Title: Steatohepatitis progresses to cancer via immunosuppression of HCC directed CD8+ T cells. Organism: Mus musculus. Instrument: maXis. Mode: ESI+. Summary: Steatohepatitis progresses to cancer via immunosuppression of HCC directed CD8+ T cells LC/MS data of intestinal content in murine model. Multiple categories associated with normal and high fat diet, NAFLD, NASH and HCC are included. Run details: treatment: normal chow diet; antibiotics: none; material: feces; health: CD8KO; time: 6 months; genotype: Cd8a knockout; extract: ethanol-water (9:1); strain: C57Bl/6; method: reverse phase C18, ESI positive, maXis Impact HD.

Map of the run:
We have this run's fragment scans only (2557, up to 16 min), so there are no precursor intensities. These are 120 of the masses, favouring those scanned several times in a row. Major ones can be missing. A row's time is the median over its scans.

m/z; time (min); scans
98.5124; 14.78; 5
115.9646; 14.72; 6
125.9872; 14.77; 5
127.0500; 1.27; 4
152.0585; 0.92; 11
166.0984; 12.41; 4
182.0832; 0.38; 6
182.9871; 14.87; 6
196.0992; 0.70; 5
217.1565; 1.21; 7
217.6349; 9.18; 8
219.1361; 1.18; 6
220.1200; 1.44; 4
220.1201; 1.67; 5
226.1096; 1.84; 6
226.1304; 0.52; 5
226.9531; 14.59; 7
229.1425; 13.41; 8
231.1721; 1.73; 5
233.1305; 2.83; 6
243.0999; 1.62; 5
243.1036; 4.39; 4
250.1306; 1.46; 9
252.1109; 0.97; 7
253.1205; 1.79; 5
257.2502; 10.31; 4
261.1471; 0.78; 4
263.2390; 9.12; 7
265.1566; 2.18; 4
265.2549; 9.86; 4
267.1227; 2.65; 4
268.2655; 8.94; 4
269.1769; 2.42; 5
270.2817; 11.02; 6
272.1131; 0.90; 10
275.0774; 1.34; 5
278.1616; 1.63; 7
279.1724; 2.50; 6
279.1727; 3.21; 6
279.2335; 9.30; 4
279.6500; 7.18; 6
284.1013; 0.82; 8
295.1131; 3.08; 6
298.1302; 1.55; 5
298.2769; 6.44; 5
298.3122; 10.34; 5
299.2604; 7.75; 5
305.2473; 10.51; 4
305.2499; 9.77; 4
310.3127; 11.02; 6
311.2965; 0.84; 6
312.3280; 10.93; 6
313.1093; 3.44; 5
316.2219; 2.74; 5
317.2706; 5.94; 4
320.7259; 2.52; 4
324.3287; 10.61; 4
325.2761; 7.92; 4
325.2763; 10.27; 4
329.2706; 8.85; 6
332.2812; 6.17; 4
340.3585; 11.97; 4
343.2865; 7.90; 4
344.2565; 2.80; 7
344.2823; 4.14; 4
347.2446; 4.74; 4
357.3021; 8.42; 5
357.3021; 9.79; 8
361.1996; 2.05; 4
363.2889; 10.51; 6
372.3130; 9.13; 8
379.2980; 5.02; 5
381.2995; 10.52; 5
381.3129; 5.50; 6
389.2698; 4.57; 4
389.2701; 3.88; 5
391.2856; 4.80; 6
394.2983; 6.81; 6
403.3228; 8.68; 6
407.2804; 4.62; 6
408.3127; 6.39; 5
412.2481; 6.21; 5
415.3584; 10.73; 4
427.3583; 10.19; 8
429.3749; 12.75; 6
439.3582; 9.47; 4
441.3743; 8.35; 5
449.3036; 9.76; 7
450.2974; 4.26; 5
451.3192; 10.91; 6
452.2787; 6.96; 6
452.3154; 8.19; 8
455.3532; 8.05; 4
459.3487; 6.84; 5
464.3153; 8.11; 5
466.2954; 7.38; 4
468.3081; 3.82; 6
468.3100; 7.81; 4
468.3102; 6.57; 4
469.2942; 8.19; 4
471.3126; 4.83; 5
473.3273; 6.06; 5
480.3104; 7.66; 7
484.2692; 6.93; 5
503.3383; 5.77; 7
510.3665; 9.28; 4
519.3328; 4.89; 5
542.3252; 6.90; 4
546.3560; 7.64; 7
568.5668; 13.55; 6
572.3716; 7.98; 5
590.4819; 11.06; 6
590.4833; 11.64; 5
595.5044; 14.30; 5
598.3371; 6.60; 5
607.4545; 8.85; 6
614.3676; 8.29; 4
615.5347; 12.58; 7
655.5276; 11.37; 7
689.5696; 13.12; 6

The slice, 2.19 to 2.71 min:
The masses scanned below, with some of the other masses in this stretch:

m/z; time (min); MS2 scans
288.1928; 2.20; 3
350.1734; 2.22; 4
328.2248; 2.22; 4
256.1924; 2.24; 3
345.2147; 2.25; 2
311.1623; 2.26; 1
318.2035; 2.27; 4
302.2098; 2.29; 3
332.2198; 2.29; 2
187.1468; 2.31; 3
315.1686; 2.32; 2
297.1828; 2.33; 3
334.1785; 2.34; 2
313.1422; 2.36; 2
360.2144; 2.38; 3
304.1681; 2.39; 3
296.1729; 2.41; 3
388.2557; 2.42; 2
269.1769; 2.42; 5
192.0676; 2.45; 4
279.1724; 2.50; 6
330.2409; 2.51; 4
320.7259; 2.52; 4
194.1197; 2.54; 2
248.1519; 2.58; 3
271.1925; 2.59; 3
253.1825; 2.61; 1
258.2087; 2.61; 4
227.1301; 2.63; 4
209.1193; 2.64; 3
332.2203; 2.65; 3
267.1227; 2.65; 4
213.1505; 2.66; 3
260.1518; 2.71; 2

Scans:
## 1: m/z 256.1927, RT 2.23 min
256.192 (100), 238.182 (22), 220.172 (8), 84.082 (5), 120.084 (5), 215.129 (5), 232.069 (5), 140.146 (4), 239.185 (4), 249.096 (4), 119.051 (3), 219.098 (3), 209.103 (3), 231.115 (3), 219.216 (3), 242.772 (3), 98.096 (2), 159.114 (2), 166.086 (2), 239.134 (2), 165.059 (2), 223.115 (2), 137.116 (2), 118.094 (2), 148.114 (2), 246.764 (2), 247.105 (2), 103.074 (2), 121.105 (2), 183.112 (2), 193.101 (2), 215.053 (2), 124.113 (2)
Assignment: Best ion formula, uncertain: C14H26NO3+.

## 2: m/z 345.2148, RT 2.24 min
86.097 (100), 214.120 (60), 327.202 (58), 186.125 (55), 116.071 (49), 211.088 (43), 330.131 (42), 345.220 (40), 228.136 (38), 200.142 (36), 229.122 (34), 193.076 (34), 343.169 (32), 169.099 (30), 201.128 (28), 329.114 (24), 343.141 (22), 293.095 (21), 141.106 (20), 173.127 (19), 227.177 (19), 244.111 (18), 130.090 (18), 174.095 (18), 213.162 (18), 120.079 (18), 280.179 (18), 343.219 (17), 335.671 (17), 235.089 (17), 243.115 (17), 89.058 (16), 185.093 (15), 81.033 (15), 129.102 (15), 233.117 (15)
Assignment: C15H29N4O5+; most likely C15H28N4O5 as [M+H]+. No structure assigned. A better scan would help confirm this.
Peak assignments:
81.033 C5H5O+
86.097 C5H12N+
116.071 C5H10NO2+
129.102 C6H13N2O+
169.099 C8H13N2O2+
185.093 C8H13N2O3+
186.125 C8H16N3O2+
200.142 C9H18N3O2+
213.162 C11H21N2O2+
214.120 C9H16N3O3+
227.177 C12H23N2O2+
228.136 C10H18N3O3+
327.202 C15H27N4O4+
Chance of each structure for C15H28N4O5 [M+H]+:
0.13 Ile-Asn-Val, CCC(C)C(N)C(=O)NC(CC(N)=O)C(=O)NC(C(=O)O)C(C)C
0.08 Leu-Asn-Val, CC(C)CC(N)C(=O)NC(CC(N)=O)C(=O)NC(C(=O)O)C(C)C
0.79 not listed

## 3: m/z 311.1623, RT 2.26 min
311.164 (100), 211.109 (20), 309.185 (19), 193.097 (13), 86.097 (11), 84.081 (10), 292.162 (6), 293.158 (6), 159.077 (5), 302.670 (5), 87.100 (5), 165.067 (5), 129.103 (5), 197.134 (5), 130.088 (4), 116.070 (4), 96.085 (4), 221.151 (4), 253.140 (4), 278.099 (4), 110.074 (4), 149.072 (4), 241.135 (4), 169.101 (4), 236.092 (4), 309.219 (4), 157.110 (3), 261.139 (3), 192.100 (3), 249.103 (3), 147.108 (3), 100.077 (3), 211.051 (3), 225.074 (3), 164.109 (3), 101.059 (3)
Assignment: By mass alone: 116.070 C5H10NO2+, 86.097 C5H12N+, 84.081 C5H10N+. Formula: undetermined. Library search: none.

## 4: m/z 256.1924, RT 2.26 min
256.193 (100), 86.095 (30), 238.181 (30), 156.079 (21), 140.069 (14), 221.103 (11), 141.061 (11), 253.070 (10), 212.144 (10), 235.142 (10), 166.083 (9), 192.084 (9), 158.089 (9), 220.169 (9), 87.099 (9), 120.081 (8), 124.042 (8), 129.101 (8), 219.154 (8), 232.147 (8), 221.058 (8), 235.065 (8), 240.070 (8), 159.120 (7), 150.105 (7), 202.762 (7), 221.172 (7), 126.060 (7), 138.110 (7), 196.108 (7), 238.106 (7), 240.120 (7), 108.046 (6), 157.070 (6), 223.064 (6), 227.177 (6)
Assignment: Best ion formula, uncertain: C14H26NO3+.

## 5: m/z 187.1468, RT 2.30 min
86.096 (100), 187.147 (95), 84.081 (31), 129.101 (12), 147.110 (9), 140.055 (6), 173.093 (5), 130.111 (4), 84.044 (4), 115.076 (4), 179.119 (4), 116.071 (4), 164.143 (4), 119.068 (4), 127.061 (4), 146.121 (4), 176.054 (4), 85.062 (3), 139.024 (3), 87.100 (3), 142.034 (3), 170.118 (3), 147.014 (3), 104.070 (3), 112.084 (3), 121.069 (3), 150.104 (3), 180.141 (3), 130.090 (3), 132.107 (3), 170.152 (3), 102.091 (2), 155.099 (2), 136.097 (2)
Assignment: Formula: undetermined. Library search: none.

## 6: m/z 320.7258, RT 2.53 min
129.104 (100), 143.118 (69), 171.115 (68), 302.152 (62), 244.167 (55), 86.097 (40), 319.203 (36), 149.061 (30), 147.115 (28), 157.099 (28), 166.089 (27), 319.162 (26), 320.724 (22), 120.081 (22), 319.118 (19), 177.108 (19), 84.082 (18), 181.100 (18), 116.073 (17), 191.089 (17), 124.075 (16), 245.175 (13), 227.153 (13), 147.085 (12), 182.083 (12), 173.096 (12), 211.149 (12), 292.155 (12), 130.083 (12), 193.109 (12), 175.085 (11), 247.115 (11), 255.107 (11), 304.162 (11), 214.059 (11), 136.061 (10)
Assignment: By mass alone: 86.097 C5H12N+, 84.082 C5H10N+. Formula: undetermined. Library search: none.

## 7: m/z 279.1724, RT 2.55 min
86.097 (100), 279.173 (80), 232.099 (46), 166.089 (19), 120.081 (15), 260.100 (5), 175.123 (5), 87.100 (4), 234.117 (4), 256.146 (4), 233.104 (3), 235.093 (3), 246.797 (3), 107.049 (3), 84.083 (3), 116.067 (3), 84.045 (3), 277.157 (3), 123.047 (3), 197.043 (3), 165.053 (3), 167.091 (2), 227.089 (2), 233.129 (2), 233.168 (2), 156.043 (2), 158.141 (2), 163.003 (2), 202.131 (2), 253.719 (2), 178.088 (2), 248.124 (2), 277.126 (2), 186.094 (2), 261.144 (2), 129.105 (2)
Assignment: Tentatively H-Ile-Phe, CCC(C)C(N)C(=O)NC(Cc1ccccc1)C(=O)O or a related isomer (C15H22N2O3, [M+H]+). Class: Carboxylic acids and derivatives.
Peak assignments:
86.097 C5H12N+
120.081 C8H10N+
166.089 C9H12NO2+
175.123 C11H15N2+
279.173 C15H23N2O3+ (precursor)
Chance of each structure for C15H22N2O3 [M+H]+:
0.44 H-Ile-Phe, CCC(C)C(N)C(=O)NC(Cc1ccccc1)C(=O)O
0.08 H-Leu-Phe-OH, CC(C)CC(N)C(=O)NC(Cc1ccccc1)C(=O)O
0.48 not listed

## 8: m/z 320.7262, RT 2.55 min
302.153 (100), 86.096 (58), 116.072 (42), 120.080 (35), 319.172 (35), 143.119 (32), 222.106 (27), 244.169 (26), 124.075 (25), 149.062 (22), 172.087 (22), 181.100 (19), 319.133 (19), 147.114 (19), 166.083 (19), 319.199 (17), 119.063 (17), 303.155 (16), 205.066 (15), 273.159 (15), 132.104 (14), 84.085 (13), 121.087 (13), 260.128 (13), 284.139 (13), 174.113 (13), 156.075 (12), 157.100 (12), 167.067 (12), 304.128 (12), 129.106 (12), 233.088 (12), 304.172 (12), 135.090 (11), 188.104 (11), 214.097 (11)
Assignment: By mass alone: 116.072 C5H10NO2+, 86.096 C5H12N+. Formula: undetermined. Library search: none.

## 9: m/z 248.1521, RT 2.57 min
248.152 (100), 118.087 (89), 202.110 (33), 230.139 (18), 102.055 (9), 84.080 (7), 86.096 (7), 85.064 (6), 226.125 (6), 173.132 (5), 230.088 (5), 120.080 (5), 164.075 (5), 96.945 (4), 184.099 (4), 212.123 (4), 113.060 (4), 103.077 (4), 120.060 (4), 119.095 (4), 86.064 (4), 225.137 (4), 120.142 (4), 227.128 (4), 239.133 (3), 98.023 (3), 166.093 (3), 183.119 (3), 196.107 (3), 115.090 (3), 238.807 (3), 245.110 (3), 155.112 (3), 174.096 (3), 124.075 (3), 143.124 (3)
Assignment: [M+H]+ of C11H21NO5; best candidate, uncertain: CCOC(=O)CCNC(=O)C(O)C(C)(C)CO. Class: Carboxylic acids and derivatives. A better scan would help confirm this.
Peak assignments:
84.080 C5H10N+
85.064 C5H9O+
86.096 C5H12N+
102.055 C4H8NO2+
103.077 C5H11O2+
113.060 C6H9O2+
118.087 C5H12NO2+
120.080 C8H10N+
184.099 C9H14NO3+
202.110 C9H16NO4+
230.139 C11H20NO4+
248.152 C11H22NO5+ (precursor)
Chance of each structure for C11H21NO5 [M+H]+:
0.68 CCOC(=O)CCNC(=O)C(O)C(C)(C)CO
0.32 not listed

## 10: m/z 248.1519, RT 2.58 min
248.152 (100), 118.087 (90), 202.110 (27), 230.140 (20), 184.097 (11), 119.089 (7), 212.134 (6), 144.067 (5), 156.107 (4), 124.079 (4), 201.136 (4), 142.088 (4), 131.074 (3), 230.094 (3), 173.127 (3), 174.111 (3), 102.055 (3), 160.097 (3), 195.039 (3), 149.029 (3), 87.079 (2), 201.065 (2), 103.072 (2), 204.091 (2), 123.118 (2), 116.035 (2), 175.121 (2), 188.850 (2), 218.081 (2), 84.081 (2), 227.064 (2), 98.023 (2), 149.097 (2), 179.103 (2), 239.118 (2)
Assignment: [M+H]+ of C11H21NO5, probably CCOC(=O)CCNC(=O)C(O)C(C)(C)CO. Class: Carboxylic acids and derivatives.
Peak assignments:
118.087 C5H12NO2+ (piece *NCCC(=O)OCC)
142.088 C7H12NO2+
144.067 C6H10NO3+
184.097 C9H14NO3+
202.110 C9H16NO4+
230.140 C11H20NO4+
248.152 C11H22NO5+ (precursor)
Chance of each structure for C11H21NO5 [M+H]+:
0.71 CCOC(=O)CCNC(=O)C(O)C(C)(C)CO
0.29 not listed

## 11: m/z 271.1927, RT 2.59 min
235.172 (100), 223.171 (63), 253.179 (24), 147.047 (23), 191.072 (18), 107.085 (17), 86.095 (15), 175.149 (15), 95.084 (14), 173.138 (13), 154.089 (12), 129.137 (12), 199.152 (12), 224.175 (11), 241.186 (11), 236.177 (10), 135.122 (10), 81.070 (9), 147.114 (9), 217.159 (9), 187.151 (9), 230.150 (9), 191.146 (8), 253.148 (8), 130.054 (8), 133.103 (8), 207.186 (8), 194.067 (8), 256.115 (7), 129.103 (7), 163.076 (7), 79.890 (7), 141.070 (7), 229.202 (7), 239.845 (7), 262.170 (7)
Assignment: Neutral losses: 2 H2O to 235.172. Formula: undetermined. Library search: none.

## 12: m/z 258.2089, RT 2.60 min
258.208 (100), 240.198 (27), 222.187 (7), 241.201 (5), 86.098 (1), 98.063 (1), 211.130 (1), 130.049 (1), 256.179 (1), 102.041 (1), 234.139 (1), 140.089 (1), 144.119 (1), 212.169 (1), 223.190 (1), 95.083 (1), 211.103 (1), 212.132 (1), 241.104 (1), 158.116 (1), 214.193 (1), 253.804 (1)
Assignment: C14H28NO3+; most likely C14H27NO3 as [M+H]+. No structure assigned. A better scan would help confirm this.
Peak assignments:
222.187 C14H24NO+
240.198 C14H26NO2+
258.208 C14H28NO3+ (precursor)

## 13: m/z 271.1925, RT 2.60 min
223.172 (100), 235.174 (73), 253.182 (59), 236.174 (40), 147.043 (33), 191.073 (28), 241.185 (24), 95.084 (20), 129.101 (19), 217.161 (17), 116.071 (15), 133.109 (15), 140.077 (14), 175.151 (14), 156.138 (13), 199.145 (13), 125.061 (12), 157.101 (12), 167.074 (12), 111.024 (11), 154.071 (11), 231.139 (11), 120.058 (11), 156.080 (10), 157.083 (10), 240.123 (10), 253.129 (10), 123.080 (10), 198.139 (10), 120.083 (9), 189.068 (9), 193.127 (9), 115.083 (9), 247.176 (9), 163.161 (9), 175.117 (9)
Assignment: Neutral losses: H2O to 253.182, 2 H2O to 235.174, 3 H2O to 217.161. By mass alone: 125.061 C7H9O2+. Formula: undetermined. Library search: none.

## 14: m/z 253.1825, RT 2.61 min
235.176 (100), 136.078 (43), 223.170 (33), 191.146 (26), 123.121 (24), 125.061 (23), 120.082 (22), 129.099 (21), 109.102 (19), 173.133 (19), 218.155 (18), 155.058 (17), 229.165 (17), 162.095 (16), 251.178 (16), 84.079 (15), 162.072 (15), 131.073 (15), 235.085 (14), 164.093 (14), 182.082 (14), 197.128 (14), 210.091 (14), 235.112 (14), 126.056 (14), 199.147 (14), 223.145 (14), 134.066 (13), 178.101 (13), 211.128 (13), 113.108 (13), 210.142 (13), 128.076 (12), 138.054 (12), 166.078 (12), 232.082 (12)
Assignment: By mass alone: 109.102 C8H13+. Formula: undetermined. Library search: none.

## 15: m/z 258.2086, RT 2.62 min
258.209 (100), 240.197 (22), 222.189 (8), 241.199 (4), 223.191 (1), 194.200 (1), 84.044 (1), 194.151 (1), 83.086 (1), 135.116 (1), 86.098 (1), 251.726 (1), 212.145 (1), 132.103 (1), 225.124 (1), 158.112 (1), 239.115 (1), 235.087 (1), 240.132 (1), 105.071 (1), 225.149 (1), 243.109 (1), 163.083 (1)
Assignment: C14H28NO3+; most likely C14H27NO3 as [M+H]+. No structure assigned. A better scan would help confirm this.
Peak assignments:
84.044 C4H6NO+
240.197 C14H26NO2+
258.209 C14H28NO3+ (precursor)

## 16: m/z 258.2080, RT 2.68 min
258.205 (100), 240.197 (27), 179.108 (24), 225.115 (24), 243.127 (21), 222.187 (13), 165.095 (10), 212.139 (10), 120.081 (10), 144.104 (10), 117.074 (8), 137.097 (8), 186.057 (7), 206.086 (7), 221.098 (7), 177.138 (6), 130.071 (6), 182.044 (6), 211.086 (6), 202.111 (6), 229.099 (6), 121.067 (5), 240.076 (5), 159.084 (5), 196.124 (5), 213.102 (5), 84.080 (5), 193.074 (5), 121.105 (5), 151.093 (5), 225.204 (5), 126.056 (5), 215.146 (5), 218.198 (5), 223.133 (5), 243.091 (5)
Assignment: Best ion formula, uncertain: C14H28NO3+.

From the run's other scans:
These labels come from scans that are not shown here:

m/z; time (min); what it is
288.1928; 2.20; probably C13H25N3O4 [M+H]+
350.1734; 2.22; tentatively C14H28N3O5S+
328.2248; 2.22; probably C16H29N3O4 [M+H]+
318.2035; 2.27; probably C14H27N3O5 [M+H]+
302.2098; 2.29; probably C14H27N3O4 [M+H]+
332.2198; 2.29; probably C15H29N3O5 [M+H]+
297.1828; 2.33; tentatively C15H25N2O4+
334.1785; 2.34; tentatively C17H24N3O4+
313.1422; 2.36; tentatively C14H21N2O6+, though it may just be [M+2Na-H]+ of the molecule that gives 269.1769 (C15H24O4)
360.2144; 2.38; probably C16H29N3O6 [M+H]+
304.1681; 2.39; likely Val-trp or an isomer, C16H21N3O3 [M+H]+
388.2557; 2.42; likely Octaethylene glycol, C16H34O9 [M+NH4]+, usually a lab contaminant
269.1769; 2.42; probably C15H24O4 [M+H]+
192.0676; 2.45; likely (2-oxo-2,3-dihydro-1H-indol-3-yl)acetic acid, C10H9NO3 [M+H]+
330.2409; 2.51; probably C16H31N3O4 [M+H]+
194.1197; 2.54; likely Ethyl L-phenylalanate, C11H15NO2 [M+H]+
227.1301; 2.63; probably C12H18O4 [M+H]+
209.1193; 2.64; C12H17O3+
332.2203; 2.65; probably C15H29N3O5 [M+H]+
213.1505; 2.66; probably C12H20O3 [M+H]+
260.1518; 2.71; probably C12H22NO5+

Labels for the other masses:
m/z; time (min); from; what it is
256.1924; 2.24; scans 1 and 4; tentatively C14H26NO3+
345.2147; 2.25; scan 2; probably C15H28N4O5 [M+H]+
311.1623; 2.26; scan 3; not assigned
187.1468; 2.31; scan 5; not assigned
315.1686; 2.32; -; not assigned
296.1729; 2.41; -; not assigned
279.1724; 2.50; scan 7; tentatively H-Ile-Phe or an isomer, C15H22N2O3 [M+H]+
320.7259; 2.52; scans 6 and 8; not assigned
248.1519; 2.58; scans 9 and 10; likely CCOC(=O)CCNC(=O)C(O)C(C)(C)CO, C11H21NO5 [M+H]+
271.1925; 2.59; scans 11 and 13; not assigned
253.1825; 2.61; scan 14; not assigned
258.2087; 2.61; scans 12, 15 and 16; probably C14H27NO3 [M+H]+
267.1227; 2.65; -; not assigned